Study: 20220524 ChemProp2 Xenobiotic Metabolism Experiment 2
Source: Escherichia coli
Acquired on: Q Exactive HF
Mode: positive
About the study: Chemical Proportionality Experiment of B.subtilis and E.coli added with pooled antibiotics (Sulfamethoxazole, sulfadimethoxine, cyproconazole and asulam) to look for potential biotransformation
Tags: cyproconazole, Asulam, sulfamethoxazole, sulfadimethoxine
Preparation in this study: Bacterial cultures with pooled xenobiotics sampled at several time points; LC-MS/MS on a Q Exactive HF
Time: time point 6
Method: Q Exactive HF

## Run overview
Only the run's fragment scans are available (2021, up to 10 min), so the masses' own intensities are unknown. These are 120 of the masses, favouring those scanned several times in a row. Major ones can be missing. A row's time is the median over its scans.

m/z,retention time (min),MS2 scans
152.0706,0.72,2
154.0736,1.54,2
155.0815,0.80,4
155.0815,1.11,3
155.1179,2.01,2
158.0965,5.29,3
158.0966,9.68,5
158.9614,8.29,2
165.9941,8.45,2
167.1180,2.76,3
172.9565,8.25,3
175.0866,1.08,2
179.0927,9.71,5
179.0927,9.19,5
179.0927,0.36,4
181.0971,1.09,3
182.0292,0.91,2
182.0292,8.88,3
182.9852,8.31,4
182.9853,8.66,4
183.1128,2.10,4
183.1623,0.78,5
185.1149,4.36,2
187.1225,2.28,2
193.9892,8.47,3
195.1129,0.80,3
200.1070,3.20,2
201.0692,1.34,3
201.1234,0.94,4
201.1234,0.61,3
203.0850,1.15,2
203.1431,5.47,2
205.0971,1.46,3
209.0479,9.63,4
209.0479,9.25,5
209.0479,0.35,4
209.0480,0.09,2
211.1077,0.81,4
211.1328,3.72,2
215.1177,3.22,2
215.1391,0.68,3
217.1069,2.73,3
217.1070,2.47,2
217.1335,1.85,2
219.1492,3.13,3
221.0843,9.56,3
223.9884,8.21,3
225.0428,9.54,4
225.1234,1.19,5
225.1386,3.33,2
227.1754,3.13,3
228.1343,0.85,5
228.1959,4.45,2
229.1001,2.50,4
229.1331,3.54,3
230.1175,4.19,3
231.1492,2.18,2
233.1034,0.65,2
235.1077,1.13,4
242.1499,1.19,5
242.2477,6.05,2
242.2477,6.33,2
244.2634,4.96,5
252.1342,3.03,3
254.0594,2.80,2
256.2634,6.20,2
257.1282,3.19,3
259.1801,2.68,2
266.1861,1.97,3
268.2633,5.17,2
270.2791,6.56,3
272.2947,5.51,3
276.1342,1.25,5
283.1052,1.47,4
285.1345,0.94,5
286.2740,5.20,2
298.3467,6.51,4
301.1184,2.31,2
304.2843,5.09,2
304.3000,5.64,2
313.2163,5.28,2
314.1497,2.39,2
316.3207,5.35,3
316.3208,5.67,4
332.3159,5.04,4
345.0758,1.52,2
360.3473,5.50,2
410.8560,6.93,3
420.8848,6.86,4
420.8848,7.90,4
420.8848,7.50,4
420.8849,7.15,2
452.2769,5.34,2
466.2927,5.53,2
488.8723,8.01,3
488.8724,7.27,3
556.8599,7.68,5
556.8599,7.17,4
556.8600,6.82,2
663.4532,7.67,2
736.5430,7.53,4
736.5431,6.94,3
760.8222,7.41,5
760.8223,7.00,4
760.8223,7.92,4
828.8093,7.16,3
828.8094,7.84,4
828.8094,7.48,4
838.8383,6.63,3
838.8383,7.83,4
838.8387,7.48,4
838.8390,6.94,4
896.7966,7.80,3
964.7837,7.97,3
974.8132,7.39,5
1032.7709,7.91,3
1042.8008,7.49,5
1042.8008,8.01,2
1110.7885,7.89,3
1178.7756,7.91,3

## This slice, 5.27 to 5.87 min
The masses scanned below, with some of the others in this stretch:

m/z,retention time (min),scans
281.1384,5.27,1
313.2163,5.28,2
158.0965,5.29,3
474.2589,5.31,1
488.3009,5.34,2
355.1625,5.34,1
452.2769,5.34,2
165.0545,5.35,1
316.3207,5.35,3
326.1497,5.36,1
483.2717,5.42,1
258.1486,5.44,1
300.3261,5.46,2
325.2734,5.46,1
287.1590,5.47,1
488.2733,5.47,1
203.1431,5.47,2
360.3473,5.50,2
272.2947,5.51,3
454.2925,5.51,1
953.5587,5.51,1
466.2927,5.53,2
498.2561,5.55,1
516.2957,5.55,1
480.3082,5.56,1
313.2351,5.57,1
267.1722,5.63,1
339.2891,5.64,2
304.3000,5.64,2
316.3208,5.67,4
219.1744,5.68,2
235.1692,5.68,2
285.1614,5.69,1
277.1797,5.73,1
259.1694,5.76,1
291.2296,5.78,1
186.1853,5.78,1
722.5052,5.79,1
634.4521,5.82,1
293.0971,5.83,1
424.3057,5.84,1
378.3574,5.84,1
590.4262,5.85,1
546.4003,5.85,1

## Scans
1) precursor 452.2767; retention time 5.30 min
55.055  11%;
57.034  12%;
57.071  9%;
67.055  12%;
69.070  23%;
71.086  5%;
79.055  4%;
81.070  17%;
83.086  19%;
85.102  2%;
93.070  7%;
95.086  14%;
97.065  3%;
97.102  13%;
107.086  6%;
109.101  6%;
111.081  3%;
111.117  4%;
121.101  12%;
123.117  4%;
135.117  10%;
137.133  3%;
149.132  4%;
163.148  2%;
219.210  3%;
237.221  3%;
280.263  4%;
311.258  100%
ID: Assigned product ions: 311.258 C19H35O3+, 69.070 C5H9+. [M+H]+ of LPE 16:1, C21H42NO7P (rule-based lipid annotation). Double-bond position and branching are not determined.

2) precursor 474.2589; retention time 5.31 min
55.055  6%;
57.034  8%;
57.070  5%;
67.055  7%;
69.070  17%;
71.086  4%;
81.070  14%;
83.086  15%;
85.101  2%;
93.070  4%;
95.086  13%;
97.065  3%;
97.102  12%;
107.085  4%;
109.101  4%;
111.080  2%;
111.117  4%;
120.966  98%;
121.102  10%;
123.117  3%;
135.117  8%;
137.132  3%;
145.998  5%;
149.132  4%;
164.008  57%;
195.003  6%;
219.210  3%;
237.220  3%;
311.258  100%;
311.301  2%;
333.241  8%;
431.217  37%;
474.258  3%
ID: Comes out with scan 1, and together they fit one molecule, C21H42NO7P, as [M+H]+ there and [M+Na]+ here. That would make the ion C21H42NNaO7P+.

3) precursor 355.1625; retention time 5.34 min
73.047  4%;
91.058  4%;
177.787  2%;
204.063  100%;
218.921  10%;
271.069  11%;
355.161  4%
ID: Peaks explained: 271.069 C12H12N2NaO4+, 204.063 C9H11NNaO3+. C18H24N2O4, seen as [M+Na]+; assigned to Isoxaben, CCC(C)(CC)c1cc(NC(=O)c2c(OC)cccc2OC)on1. (p = 0.91). Likely class: Benzene and substituted derivatives.
Structure candidates for C18H24N2O4 [M+Na]+, most likely first:
  Isoxaben, CCC(C)(CC)c1cc(NC(=O)c2c(OC)cccc2OC)on1, p=0.91
  other, p=0.09

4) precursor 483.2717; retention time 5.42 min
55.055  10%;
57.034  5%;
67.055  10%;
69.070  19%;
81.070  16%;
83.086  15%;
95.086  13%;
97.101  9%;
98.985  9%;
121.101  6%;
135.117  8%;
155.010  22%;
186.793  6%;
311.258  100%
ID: Fragment formulas: 311.258 C19H35O3+, 155.010 C3H8O5P+, 81.070 C6H9+, 69.070 C5H9+. Likely formula C22H43O9P ([M+H]+, ion C22H44O9P+). (p = 0.96) Likely class: Glycerophospholipids.

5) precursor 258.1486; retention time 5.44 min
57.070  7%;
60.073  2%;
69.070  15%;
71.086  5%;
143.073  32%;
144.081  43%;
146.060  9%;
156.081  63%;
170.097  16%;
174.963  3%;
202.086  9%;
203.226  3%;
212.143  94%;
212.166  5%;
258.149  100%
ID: Peaks explained: 212.143 C15H18N+, 156.081 C11H10N+, 144.081 C10H10N+. Likely formula C16H19NO2 ([M+H]+, ion C16H20NO2+). (p = 0.98). Likely class: Carboxylic acids and derivatives.
Structure candidates for C16H19NO2 [M+H]+, most likely first:
  4-methyl-2-(naphthalen-2-ylamino)pentanoic acid, CC(C)CC(Nc1ccc2ccccc2c1)C(=O)O, p=0.16
  other, p=0.84

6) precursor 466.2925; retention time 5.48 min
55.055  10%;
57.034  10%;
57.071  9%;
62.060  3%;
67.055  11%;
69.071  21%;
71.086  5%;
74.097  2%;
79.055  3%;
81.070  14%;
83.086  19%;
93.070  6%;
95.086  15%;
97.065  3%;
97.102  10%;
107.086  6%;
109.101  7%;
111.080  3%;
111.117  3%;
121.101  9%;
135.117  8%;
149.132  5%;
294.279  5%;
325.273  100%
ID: Assigned product ions: 325.273 C20H37O3+, 83.086 C6H11+, 69.071 C5H9+. lysophosphatidylethanolamine; LPE 17:1; C22H44NO7P; [M+H]+. Double-bond position and branching are not determined.

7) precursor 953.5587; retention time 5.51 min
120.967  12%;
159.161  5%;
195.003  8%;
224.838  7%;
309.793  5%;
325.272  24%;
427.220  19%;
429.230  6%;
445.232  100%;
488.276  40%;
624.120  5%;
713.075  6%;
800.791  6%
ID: Comes out with scan 6, and the two masses fit one molecule, C22H44NO7P, as [M+H]+ there and [2M+Na]+ here. That would make the ion C44H88N2NaO14P2+.

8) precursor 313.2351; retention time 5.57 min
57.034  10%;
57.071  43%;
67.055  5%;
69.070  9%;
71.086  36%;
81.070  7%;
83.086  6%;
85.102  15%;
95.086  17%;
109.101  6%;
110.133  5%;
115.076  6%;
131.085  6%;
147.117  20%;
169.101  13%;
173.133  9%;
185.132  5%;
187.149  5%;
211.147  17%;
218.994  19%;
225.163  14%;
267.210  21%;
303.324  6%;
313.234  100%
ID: Likely formula C16H34O4 ([M+Na]+, ion C16H34NaO4+). (p = 0.90) Likely class: Organooxygen compounds. This ion alone may not settle the call.

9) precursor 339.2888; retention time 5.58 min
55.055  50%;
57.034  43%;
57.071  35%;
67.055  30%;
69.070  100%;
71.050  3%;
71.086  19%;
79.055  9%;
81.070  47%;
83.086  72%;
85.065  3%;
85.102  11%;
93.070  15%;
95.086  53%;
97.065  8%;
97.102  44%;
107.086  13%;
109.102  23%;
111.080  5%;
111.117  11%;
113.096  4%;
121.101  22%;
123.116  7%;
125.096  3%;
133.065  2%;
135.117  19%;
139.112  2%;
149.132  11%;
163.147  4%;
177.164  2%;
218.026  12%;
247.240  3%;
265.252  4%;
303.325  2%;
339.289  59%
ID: Assigned product ions: 95.086 C7H11+, 83.086 C6H11+, 69.070 C5H9+. Ion formula C21H39O3+; adduct and structure open. (p = 1.00) Likely class: Glycerolipids.

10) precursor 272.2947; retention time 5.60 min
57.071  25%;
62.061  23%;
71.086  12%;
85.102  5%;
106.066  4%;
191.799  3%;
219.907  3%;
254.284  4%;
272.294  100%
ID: Likely formula C17H37NO ([M+H]+, ion C17H38NO+). (p = 0.98).
Structure candidates for C17H37NO [M+H]+, most likely first:
  CCCCCCCCCCCCCC(C)NCCO (in silico), p=0.12
  2-pentadecoxyethanamine, CCCCCCCCCCCCCCCOCCN, p=0.10
  other, p=0.78

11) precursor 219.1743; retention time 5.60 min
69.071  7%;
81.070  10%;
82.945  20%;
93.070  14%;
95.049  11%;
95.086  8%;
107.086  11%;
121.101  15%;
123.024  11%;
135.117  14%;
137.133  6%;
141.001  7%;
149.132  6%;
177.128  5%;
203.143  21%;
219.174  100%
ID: Ion formula C15H23O+; adduct and structure open. (p = 1.00)

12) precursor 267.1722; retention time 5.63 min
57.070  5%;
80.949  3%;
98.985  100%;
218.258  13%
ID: Fragments: 98.985 H4O4P+, 57.070 C4H9+. Likely formula C12H27O4P ([M+H]+, ion C12H28O4P+). (p = 0.80). Likely class: Organic phosphoric acids and derivatives.
Structure candidates for C12H27O4P [M+H]+, most likely first:
  Tributyl phosphate, CCCCOP(=O)(OCCCC)OCCCC, p=0.36
  Triisobutyl phosphate, CC(C)COP(=O)(OCC(C)C)OCC(C)C, p=0.05
  other, p=0.59

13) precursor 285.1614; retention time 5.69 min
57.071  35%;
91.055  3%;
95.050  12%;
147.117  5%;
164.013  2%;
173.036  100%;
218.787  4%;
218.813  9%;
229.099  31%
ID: Assigned product ions: 229.099 C11H18O3P+, 173.036 C7H10O3P+, 57.071 C4H9+. Likely formula C15H25O3P ([M+H]+, ion C15H26O3P+). (p = 0.97). Likely class: Benzene and substituted derivatives.
Structure candidates for C15H25O3P [M+H]+, most likely first:
  (2,4-ditert-butylphenoxy)-methylphosphinic acid, CC(C)(C)c1ccc(OP(C)(=O)O)c(C(C)(C)C)c1, p=0.32
  (2,4-ditert-butylphenyl) methyl hydrogen phosphite, COP(O)Oc1ccc(C(C)(C)C)cc1C(C)(C)C, p=0.18
  other, p=0.50

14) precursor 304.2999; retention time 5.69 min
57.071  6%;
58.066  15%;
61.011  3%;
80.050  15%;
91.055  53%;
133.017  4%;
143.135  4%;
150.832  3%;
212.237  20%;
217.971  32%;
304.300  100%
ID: Assigned product ions: 212.237 C14H30N+, 91.055 C7H7+, 80.050 C5H6N+, 58.066 C3H8N+, 57.071 C4H9+. Ion formula C21H38N+; adduct and structure open. (p = 1.00) Likely class: Benzene and substituted derivatives.

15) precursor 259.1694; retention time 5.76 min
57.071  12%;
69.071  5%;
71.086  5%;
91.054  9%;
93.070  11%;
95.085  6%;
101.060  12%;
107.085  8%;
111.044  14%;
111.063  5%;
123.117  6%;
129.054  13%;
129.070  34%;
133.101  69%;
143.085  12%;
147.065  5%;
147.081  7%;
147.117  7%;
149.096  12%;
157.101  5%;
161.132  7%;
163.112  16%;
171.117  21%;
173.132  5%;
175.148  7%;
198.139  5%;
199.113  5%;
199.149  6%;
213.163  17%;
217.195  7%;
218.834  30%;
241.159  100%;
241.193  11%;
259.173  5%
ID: Ion formula C17H23O2+; adduct and structure open. (p = 0.99)

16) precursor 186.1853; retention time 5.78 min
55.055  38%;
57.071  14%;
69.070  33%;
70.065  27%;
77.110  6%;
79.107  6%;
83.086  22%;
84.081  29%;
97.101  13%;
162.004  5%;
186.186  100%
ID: Assigned product ions: 69.070 C5H9+, 55.055 C4H7+. Likely formula C11H23NO ([M+H]+, ion C11H24NO+). (p = 0.96)

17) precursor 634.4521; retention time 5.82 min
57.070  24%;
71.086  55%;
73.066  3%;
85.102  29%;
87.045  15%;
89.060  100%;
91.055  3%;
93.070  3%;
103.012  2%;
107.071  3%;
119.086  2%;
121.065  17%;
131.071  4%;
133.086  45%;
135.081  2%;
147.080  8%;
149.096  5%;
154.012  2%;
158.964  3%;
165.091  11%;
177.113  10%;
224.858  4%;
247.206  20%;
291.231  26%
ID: Fragment formulas: 133.086 C6H13O3+, 89.060 C4H9O2+, 85.102 C6H13+, 71.086 C5H11+. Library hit: Nonoxynol-9; C33H60O10; [M+NH4]+; CCCCCCCCCc1ccc(OCCOCCOCCOCCOCCOCCOCCOCCOCCO)cc1. (Benzenoids > Phenol ethers)

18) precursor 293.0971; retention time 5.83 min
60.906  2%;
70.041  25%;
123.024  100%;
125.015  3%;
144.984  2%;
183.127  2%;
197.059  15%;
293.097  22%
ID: Assigned product ions: 197.059 C13H9O2+, 123.024 C7H4FO+. Likely formula C19H13FO2 ([M+H]+, ion C19H14FO2+). (p = 0.99). Likely class: Benzene and substituted derivatives.
Structure candidates for C19H13FO2 [M+H]+, most likely first:
  (2-fluorophenyl)-(4-phenoxyphenyl)methanone, O=C(c1ccc(Oc2ccccc2)cc1)c1ccccc1F, p=0.26
  (4-fluorophenyl)-(4-phenoxyphenyl)methanone, O=C(c1ccc(F)cc1)c1ccc(Oc2ccccc2)cc1, p=0.08
  other, p=0.66

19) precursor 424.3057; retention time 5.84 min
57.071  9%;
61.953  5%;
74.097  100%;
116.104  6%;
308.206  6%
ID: Assigned product ions: 74.097 C4H12N+, 57.071 C4H9+. Ion formula C24H42NO5+; adduct and structure open. (p = 0.90)

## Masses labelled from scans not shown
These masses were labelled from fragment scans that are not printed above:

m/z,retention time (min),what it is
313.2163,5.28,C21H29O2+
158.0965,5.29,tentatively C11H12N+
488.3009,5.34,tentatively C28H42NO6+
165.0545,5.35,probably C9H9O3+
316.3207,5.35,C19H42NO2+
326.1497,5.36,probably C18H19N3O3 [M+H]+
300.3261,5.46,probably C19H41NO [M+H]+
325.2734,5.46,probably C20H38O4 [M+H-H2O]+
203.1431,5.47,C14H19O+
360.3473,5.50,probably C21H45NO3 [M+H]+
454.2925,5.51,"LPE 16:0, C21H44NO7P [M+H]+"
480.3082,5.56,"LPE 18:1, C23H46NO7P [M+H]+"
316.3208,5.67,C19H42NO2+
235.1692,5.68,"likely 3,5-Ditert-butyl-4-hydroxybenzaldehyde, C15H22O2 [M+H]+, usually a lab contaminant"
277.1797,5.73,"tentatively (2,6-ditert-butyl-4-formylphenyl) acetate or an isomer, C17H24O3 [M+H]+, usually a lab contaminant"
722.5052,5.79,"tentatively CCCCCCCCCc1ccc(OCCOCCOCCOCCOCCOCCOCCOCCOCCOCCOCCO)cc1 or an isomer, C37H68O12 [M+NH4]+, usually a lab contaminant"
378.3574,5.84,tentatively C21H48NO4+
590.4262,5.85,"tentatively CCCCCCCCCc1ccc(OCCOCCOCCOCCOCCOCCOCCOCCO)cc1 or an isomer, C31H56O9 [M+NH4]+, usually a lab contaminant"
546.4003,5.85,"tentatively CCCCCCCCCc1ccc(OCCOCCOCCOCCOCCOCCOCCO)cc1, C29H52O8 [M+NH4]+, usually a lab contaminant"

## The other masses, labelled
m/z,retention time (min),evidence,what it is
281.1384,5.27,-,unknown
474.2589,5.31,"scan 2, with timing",probably [M+Na]+ of the molecule that gives 452.2769 (LPE 16:1)
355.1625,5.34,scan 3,"Isoxaben, C18H24N2O4 [M+Na]+"
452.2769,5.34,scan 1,"LPE 16:1, C21H42NO7P [M+H]+"
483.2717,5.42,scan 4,probably C22H43O9P [M+H]+
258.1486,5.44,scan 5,probably C16H19NO2 [M+H]+
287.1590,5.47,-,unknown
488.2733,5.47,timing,probably [M+Na]+ of the molecule that gives 466.2927 (LPE 17:1)
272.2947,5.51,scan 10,probably C17H37NO [M+H]+
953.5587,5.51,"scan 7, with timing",probably [2M+Na]+ of the molecule that gives 466.2927 (LPE 17:1)
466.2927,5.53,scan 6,"LPE 17:1, C22H44NO7P [M+H]+"
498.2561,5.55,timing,probably [M+2Na-H]+ of the molecule that gives 454.2925 (LPE 16:0)
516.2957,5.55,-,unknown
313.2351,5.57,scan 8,probably C16H34O4 [M+Na]+
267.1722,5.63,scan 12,probably C12H27O4P [M+H]+
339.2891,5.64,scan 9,C21H39O3+
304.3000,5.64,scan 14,C21H38N+
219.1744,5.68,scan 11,C15H23O+
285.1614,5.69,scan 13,probably C15H25O3P [M+H]+
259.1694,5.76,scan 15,C17H23O2+
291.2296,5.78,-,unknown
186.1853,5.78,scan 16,probably C11H23NO [M+H]+
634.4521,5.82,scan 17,"putatively Nonoxynol-9, C33H60O10 [M+NH4]+, usually a lab contaminant"
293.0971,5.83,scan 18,probably C19H13FO2 [M+H]+
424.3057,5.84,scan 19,C24H42NO5+

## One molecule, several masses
- At 5.34 min, 2 masses probably come from one molecule, LPE 16:1 (C21H42NO7P): 452.2769 [M+H]+ and 474.2589 [M+Na]+.
- At 5.51 min, 2 masses probably come from one molecule, LPE 16:0 (C21H44NO7P): 454.2925 [M+H]+ and 498.2561 [M+2Na-H]+.
- At 5.53 min, 3 masses probably come from one molecule, LPE 17:1 (C22H44NO7P): 466.2927 [M+H]+, 488.2733 [M+Na]+ and 953.5587 [2M+Na]+.